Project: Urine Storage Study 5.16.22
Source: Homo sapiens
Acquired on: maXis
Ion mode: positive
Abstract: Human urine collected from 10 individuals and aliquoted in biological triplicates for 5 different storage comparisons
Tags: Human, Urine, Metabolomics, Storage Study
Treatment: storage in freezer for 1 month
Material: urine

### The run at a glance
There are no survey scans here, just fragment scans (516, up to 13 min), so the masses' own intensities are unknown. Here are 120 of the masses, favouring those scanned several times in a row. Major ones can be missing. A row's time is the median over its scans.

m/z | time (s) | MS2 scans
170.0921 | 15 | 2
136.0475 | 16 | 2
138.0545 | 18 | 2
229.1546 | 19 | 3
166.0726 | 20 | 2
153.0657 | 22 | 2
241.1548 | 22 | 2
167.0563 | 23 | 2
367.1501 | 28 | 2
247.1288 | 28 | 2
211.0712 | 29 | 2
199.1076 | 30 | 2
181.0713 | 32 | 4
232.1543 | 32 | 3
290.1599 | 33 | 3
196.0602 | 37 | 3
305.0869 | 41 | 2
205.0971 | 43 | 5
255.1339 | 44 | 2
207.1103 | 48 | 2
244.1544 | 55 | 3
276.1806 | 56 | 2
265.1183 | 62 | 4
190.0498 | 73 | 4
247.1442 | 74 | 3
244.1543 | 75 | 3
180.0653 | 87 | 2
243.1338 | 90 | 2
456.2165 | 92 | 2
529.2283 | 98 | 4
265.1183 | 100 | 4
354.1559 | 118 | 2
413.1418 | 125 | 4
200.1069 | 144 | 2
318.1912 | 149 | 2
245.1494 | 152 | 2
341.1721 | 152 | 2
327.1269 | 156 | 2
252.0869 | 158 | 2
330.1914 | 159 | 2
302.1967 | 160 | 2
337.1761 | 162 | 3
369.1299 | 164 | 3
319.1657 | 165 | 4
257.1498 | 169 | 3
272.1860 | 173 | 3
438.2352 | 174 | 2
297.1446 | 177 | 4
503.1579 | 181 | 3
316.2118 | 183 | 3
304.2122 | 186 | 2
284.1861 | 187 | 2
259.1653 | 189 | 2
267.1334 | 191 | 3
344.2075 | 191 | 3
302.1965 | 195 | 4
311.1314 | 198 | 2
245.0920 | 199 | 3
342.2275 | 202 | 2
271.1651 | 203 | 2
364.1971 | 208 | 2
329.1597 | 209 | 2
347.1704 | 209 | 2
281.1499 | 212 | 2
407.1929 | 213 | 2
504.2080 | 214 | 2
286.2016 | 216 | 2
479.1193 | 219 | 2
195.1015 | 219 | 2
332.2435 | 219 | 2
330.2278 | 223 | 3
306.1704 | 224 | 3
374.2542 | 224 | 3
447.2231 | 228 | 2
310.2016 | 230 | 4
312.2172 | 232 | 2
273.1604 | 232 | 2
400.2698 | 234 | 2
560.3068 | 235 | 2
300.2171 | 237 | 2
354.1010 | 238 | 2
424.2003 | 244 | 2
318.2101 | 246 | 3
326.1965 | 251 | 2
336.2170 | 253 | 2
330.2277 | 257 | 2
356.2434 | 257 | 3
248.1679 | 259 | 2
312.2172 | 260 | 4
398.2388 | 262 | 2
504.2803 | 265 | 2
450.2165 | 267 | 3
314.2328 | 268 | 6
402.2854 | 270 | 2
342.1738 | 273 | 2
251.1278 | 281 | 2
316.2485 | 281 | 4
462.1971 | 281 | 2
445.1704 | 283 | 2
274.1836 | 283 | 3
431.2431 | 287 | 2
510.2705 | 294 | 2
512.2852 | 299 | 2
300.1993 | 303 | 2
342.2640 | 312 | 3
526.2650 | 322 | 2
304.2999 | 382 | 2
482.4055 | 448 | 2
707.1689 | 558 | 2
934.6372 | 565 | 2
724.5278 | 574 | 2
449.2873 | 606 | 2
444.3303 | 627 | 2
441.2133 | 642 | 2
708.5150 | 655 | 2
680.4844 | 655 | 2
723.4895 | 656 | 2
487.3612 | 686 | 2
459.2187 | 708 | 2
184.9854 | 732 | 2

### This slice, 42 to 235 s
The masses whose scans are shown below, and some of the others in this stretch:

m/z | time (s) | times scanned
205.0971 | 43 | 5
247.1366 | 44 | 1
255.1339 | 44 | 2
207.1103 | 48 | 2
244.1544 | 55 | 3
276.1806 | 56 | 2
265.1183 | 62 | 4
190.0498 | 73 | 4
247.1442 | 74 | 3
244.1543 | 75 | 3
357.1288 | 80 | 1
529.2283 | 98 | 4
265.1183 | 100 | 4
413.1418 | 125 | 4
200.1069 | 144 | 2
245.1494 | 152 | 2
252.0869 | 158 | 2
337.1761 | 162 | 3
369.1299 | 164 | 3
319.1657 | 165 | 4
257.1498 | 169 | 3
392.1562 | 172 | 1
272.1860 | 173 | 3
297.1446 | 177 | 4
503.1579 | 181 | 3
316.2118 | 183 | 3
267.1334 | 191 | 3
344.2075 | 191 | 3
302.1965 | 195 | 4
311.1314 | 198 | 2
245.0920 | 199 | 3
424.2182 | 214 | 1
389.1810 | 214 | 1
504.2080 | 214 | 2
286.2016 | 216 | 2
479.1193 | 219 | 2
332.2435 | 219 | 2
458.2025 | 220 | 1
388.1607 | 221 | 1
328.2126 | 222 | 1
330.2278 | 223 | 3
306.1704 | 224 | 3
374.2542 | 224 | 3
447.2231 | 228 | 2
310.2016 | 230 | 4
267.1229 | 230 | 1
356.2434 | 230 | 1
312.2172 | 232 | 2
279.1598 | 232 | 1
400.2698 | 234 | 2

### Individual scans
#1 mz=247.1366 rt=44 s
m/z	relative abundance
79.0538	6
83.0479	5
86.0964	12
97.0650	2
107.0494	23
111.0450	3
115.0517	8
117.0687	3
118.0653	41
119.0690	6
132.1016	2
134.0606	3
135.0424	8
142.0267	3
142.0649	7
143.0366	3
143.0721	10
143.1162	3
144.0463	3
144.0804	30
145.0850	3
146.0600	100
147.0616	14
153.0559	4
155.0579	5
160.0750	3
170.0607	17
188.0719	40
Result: Unassigned.

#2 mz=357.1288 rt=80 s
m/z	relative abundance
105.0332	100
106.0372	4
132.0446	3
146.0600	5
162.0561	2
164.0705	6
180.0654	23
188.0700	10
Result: Tentative formulas, best first: C15H21N2O8+, score 0.54. The first would be C15H20N2O8 as [M+H]+. Under C15H21N2O8+: fragments: 188.0700 C11H10NO2+, 180.0654 C9H10NO3+, 164.0705 C9H10NO2+, 146.0600 C9H8NO+, 105.0332 C7H5O+.

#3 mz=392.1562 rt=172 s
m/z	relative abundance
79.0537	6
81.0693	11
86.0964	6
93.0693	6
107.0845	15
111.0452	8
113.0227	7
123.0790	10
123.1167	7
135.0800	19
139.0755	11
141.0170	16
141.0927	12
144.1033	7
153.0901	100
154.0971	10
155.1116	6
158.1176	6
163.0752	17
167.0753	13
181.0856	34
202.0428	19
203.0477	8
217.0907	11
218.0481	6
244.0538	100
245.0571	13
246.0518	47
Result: Likely formula C16H22O10 ([M+NH4]+, ion C16H26NO10+). This scan alone may not settle the call.
Peak assignments:
  246.0518 = C13H10O5+•
  181.0856 = C10H13O3+
  163.0752 = C10H11O2+
  158.1176 = C8H16NO2+
  153.0901 = C9H13O2+
  141.0170 = C6H5O4+
  139.0755 = C8H11O2+
  135.0800 = C9H11O+
  123.1167 = C9H15+
  113.0227 = C5H5O3+
  107.0845 = C8H11+
  93.0693 = C7H9+
  81.0693 = C6H9+
  79.0537 = C6H7+

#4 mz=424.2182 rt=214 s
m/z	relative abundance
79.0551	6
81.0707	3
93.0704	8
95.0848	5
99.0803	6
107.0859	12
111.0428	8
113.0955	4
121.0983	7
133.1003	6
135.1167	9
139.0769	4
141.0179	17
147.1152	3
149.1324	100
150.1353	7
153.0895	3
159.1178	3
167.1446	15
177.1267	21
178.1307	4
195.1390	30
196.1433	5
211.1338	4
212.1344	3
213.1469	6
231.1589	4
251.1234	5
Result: Likely formula C18H30O10 ([M+NH4]+, ion C18H34NO10+).
Peak assignments:
  177.1267 = C12H17O+
  149.1324 = C11H17+
  141.0179 = C6H5O4+
  135.1167 = C10H15+
  133.1003 = C10H13+
  107.0859 = C8H11+
  99.0803 = C6H11O+
  95.0848 = C7H11+
  93.0704 = C7H9+

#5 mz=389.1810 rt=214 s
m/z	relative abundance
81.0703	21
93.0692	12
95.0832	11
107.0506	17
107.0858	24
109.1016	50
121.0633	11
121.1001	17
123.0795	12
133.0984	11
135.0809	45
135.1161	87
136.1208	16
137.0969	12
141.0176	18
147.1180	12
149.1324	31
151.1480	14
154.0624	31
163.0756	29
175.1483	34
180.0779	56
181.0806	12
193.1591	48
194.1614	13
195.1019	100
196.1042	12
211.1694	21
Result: Likely formula C18H28O9 ([M+H]+, ion C18H29O9+).
Peak assignments:
  211.1694 = C13H23O2+ loss of C5H6O7
  195.1019 = C11H15O3+ loss of C7H14O6
  193.1591 = C13H21O+ loss of C5H8O8
  180.0779 = C10H12O3+•
  175.1483 = C13H19+
  163.0756 = C10H11O2+
  154.0624 = C8H10O3+•
  151.1480 = C11H19+
  149.1324 = C11H17+
  141.0176 = C6H5O4+
  135.1161 = C10H15+
  135.0809 = C9H11O+
  123.0795 = C8H11O+
  121.1001 = C9H13+
  109.1016 = C8H13+
  107.0858 = C8H11+
  93.0692 = C7H9+
  81.0703 = C6H9+

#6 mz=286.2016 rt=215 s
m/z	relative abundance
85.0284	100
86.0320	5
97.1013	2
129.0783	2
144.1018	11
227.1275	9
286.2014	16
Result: Composition C15H28NO4+; not identified further. Likely class: Fatty Acyls.
Peak assignments:
  286.2014 = C15H28NO4+ (precursor)
  227.1275 = C12H19O4+ loss of C3H9N
  144.1018 = C7H14NO2+ loss of C8H14O2
  85.0284 = C4H5O2+

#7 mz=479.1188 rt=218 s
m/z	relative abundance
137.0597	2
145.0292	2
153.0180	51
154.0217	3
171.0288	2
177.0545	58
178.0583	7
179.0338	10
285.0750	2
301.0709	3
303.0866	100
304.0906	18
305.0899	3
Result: Composition C22H23O12+; not identified further.
Peak assignments:
  303.0866 = C16H15O6+ loss of C6H8O6
  179.0338 = C9H7O4+
  177.0545 = C10H9O3+
  153.0180 = C7H5O4+

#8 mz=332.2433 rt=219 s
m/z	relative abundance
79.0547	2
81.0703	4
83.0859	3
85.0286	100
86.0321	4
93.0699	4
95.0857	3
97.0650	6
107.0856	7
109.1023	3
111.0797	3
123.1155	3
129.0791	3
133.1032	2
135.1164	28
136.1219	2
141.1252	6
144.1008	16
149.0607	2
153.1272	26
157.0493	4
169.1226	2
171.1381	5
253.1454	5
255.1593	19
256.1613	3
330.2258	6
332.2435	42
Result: CAR 10:0;O, C17H33NO5, [M+H]+; acylcarnitine by its class-specific fragments. The places of the oxygens and of any double bond are not determined.
Peak assignments:
  332.2435 = C17H34NO5+ (precursor)
  255.1593 = C14H23O4+
  171.1381 = C10H19O2+ loss of C7H15NO3
  157.0493 = C7H9O4+
  153.1272 = C10H17O+ loss of C7H17NO4
  144.1008 = C7H14NO2+ loss of C10H20O3
  135.1164 = C10H15+
  107.0856 = C8H11+
  97.0650 = C6H9O+
  93.0699 = C7H9+
  85.0286 = C4H5O2+

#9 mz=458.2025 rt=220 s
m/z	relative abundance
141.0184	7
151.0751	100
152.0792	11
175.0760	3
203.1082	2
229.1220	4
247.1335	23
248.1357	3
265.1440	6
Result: Likely formula C21H28O10 ([M+NH4]+, ion C21H32NO10+). Likely class: Organooxygen compounds.
Peak assignments:
  151.0751 = C9H11O2+
  141.0184 = C6H5O4+
Candidates for C21H28O10 [M+NH4]+, with the chance of each:
  gamma-CEHC glucuronide, Cc1c(OC2OC(C(=O)O)C(O)C(O)C2O)cc2c(c1C)OC(C)(CCC(=O)O)CC2: 45%
  something else: 55%

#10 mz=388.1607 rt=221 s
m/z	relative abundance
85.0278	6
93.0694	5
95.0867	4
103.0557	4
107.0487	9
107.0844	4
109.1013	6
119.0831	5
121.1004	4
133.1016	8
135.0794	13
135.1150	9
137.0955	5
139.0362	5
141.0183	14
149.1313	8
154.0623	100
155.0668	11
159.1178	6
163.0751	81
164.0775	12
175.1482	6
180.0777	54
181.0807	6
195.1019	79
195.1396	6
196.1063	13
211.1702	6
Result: Likely formula C17H22O9 ([M+NH4]+, ion C17H26NO9+). Likely class: Organooxygen compounds.
Peak assignments:
  195.1019 = C11H15O3+ loss of C6H11NO6
  180.0777 = C10H12O3+•
  175.1482 = C13H19+
  163.0751 = C10H11O2+
  154.0623 = C8H10O3+•
  149.1313 = C11H17+
  141.0183 = C6H5O4+
  137.0955 = C9H13O+
  135.0794 = C9H11O+
  133.1016 = C10H13+
  121.1004 = C9H13+
  109.1013 = C8H13+
  107.0844 = C8H11+
  107.0487 = C7H7O+
  93.0694 = C7H9+
  85.0278 = C4H5O2+
Candidates for C17H22O9 [M+NH4]+, with the chance of each:
  C=CCc1cc(OC)c(OC2OC(C(=O)O)C(O)C(O)C2O)c(OC)c1 (in silico): 16%
  C=CCc1cc(OC)c(OC)c(OC2OC(C(=O)O)C(O)C(O)C2O)c1 (in silico): 4%
  something else: 80%

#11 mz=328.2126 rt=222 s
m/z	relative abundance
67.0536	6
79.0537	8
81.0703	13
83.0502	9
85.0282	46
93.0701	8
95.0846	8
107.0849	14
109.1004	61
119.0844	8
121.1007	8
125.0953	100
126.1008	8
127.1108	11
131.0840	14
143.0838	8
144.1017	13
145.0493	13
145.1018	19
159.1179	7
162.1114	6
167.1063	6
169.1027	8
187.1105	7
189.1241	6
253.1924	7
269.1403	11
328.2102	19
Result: Level 3: CAR 10:2;O | C17H29NO5 | [M+H]+. The places of the oxygens and of any double bond are not determined.
Peak assignments:
  328.2102 = C17H30NO5+ (precursor)
  167.1063 = C10H15O2+ loss of C7H15NO3
  162.1114 = C7H16NO3+ loss of C10H14O2
  145.1018 = C11H13+
  145.0493 = C6H9O4+ loss of C11H21NO
  144.1017 = C7H14NO2+ loss of C10H16O3
  127.1108 = C8H15O+
  125.0953 = C8H13O+
  121.1007 = C9H13+
  119.0844 = C9H11+
  109.1004 = C8H13+
  107.0849 = C8H11+
  95.0846 = C7H11+
  93.0701 = C7H9+
  85.0282 = C4H5O2+
  81.0703 = C6H9+
  79.0537 = C6H7+
  67.0536 = C5H7+

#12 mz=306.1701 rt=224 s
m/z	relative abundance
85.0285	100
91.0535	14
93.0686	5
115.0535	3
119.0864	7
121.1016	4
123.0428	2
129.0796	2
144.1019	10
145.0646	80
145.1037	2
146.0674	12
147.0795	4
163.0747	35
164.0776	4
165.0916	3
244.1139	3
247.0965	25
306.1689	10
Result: Composition C17H24NO4+; not identified further.
Peak assignments:
  306.1689 = C17H24NO4+ (precursor)
  247.0965 = C14H15O4+ loss of C3H9N
  163.0747 = C10H11O2+ loss of C7H13NO2
  145.0646 = C10H9O+ loss of C7H15NO3
  144.1019 = C7H14NO2+ loss of C10H10O2
  91.0535 = C7H7+
  85.0285 = C4H5O2+

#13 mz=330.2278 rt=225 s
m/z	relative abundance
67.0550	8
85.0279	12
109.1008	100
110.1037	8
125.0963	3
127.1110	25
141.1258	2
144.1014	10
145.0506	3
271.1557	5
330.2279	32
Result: Composition C17H32NO5+; not identified further.
Peak assignments:
  330.2279 = C17H32NO5+ (precursor)
  144.1014 = C7H14NO2+ loss of C10H18O3
  127.1110 = C8H15O+
  109.1008 = C8H13+
  85.0279 = C4H5O2+
  67.0550 = C5H7+

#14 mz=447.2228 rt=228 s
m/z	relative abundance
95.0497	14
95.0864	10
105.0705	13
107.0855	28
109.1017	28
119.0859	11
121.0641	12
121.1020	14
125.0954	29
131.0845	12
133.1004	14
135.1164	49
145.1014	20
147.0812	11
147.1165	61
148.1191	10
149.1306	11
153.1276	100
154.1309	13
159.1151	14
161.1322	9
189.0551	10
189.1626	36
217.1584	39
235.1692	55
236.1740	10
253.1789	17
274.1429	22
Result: Composition C21H35O10+; not identified further.
Peak assignments:
  253.1789 = C15H25O3+ loss of C6H10O7
  235.1692 = C15H23O2+
  217.1584 = C15H21O+
  189.1626 = C14H21+
  189.0551 = C11H9O3+
  161.1322 = C12H17+
  153.1276 = C10H17O+
  147.1165 = C11H15+
  145.1014 = C11H13+
  135.1164 = C10H15+
  133.1004 = C10H13+
  131.0845 = C10H11+
  125.0954 = C8H13O+
  121.0641 = C8H9O+
  119.0859 = C9H11+
  109.1017 = C8H13+
  107.0855 = C8H11+
  105.0705 = C8H9+
  95.0497 = C6H7O+

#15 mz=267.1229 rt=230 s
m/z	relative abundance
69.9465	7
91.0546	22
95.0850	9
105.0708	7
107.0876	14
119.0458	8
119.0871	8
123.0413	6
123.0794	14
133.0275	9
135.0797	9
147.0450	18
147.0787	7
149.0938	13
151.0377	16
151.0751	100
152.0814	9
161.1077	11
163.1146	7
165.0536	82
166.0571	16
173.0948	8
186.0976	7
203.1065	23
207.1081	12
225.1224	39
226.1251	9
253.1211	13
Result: Composition C14H19O5+; not identified further.
Peak assignments:
  203.1065 = C13H15O2+ loss of CH2O2 + H2O
  173.0948 = C12H13O+ loss of C2H6O4
  165.0536 = C9H9O3+ loss of C5H10O2
  151.0751 = C9H11O2+ loss of C5H8O3
  151.0377 = C8H7O3+ loss of C6H12O2
  135.0797 = C9H11O+ loss of C5H8O4
  133.0275 = C8H5O2+ loss of C6H14O3
  123.0794 = C8H11O+ loss of C6H8O4
  95.0850 = C7H11+ loss of C7H8O5
  91.0546 = C7H7+ loss of C7H12O5

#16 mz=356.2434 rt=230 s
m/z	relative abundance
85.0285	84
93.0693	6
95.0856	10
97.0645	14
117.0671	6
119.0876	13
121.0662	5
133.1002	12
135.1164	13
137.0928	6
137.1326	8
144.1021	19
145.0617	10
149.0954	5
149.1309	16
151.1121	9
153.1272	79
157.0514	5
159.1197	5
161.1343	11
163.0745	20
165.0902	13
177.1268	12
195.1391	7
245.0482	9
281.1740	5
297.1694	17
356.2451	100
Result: Level 3: CAR 12:2;O | C19H33NO5 | [M+H]+. Only the carbons, unsaturation and extra oxygens of the chain are known.
Peak assignments:
  356.2451 = C19H34NO5+ (precursor)
  297.1694 = C16H25O5+ loss of C3H9N
  281.1740 = C16H25O4+ loss of C3H9NO
  177.1268 = C12H17O+ loss of C7H17NO4
  165.0902 = C10H13O2+ loss of C9H21NO3
  163.0745 = C10H11O2+
  153.1272 = C10H17O+
  151.1121 = C10H15O+
  149.0954 = C10H13O+
  144.1021 = C7H14NO2+
  137.1326 = C10H17+
  135.1164 = C10H15+
  133.1002 = C10H13+
  97.0645 = C6H9O+
  95.0856 = C7H11+
  93.0693 = C7H9+
  85.0285 = C4H5O2+

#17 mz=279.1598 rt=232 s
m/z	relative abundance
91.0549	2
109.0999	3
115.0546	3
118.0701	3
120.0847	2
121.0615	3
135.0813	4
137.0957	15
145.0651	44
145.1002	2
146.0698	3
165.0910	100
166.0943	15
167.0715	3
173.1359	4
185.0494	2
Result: Likely formula C16H22O4 ([M+H]+, ion C16H23O4+).
Peak assignments:
  165.0910 = C10H13O2+ loss of C6H10O2
  145.0651 = C10H9O+ loss of C6H14O3
  137.0957 = C9H13O+ loss of C7H10O3
Candidates for C16H22O4 [M+H]+, with the chance of each:
  alpha-Cehc, Cc1c(C)c2c(c(C)c1O)CCC(C)(CCC(=O)O)O2: 14%
  Cc1c(C)c2c(c(C)c1O)CC(CC(=O)O)C(C)(C)O2: 14%
  CCC1(C(=O)OC)CCc2c(C)c(O)c(C)c(C)c2O1: 4%
  alpha-tocopheronolactone, Cc1c(C)c(O)c(CCC2(C)CCC(=O)O2)c(C)c1O: 4%
  CCOC(=O)C1(C)CCc2c(C)c(O)c(C)c(C)c2O1: 3%
  something else: 61%

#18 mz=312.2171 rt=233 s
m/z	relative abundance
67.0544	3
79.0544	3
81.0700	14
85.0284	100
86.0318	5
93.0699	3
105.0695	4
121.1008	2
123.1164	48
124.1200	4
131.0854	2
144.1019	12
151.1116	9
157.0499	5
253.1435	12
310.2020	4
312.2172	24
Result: Fragments are those of a acylcarnitine. Mass fits CAR 10:2, C17H29NO4, as [M+H]+.
Peak assignments:
  312.2172 = C17H30NO4+ (precursor)
  253.1435 = C14H21O4+ loss of C3H9N
  157.0499 = C7H9O4+ loss of C10H21N
  151.1116 = C10H15O+ loss of C7H15NO3
  144.1019 = C7H14NO2+ loss of C10H16O2
  123.1164 = C9H15+ loss of C8H15NO4
  105.0695 = C8H9+
  85.0284 = C4H5O2+
  81.0700 = C6H9+

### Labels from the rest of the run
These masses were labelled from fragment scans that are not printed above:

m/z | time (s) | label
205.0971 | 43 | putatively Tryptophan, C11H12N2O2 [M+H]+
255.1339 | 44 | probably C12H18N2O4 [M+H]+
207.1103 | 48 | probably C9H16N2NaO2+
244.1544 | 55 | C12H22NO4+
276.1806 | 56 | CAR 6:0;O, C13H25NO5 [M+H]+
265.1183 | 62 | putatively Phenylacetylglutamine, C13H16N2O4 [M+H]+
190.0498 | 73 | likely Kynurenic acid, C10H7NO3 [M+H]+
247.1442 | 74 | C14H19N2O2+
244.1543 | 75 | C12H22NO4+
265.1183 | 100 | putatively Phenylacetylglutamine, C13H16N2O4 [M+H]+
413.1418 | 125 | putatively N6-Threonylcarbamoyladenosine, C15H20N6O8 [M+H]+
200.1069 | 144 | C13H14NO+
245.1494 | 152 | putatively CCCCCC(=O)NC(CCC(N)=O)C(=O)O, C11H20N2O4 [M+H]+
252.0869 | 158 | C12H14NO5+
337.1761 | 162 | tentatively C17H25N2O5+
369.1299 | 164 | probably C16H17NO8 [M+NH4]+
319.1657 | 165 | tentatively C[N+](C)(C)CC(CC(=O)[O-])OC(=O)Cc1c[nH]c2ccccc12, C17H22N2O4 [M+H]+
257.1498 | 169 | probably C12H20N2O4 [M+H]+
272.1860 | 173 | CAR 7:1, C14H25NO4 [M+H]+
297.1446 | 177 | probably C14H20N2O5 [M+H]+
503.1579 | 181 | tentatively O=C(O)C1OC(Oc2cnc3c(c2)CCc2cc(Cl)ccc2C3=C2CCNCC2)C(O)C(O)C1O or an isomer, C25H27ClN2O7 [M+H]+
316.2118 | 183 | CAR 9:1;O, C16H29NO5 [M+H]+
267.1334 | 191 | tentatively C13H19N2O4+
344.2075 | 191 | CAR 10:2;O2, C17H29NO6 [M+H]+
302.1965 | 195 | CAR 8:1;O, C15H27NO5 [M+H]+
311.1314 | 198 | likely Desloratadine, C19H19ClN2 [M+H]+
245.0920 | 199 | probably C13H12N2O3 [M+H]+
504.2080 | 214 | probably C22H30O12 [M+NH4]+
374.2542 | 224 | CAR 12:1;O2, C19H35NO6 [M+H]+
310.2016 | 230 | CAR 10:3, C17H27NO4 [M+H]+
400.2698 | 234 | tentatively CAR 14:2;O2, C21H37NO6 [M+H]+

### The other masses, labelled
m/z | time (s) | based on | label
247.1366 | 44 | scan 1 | no label
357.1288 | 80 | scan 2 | no label
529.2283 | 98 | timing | probably [2M+H]+ of the molecule that gives 265.1183 (putatively Phenylacetylglutamine)
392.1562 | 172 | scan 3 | probably C16H22O10 [M+NH4]+
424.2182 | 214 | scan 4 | probably C18H30O10 [M+NH4]+
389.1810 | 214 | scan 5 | probably C18H28O9 [M+H]+
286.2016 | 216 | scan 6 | C15H28NO4+
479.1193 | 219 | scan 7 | C22H23O12+
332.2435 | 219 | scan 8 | CAR 10:0;O, C17H33NO5 [M+H]+
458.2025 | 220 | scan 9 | probably C21H28O10 [M+NH4]+
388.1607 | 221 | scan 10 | probably C17H22O9 [M+NH4]+
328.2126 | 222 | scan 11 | CAR 10:2;O, C17H29NO5 [M+H]+
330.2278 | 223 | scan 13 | C17H32NO5+
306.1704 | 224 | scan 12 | C17H24NO4+
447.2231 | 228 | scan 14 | C21H35O10+
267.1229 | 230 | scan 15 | C14H19O5+
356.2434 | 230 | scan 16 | CAR 12:2;O, C19H33NO5 [M+H]+
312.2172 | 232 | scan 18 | CAR 10:2, C17H29NO4 [M+H]+
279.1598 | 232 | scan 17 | probably C16H22O4 [M+H]+

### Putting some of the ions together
- At 100 s, 2 masses probably come from one molecule, putatively Phenylacetylglutamine (C13H16N2O4): 265.1183 [M+H]+ and 529.2283 [2M+H]+.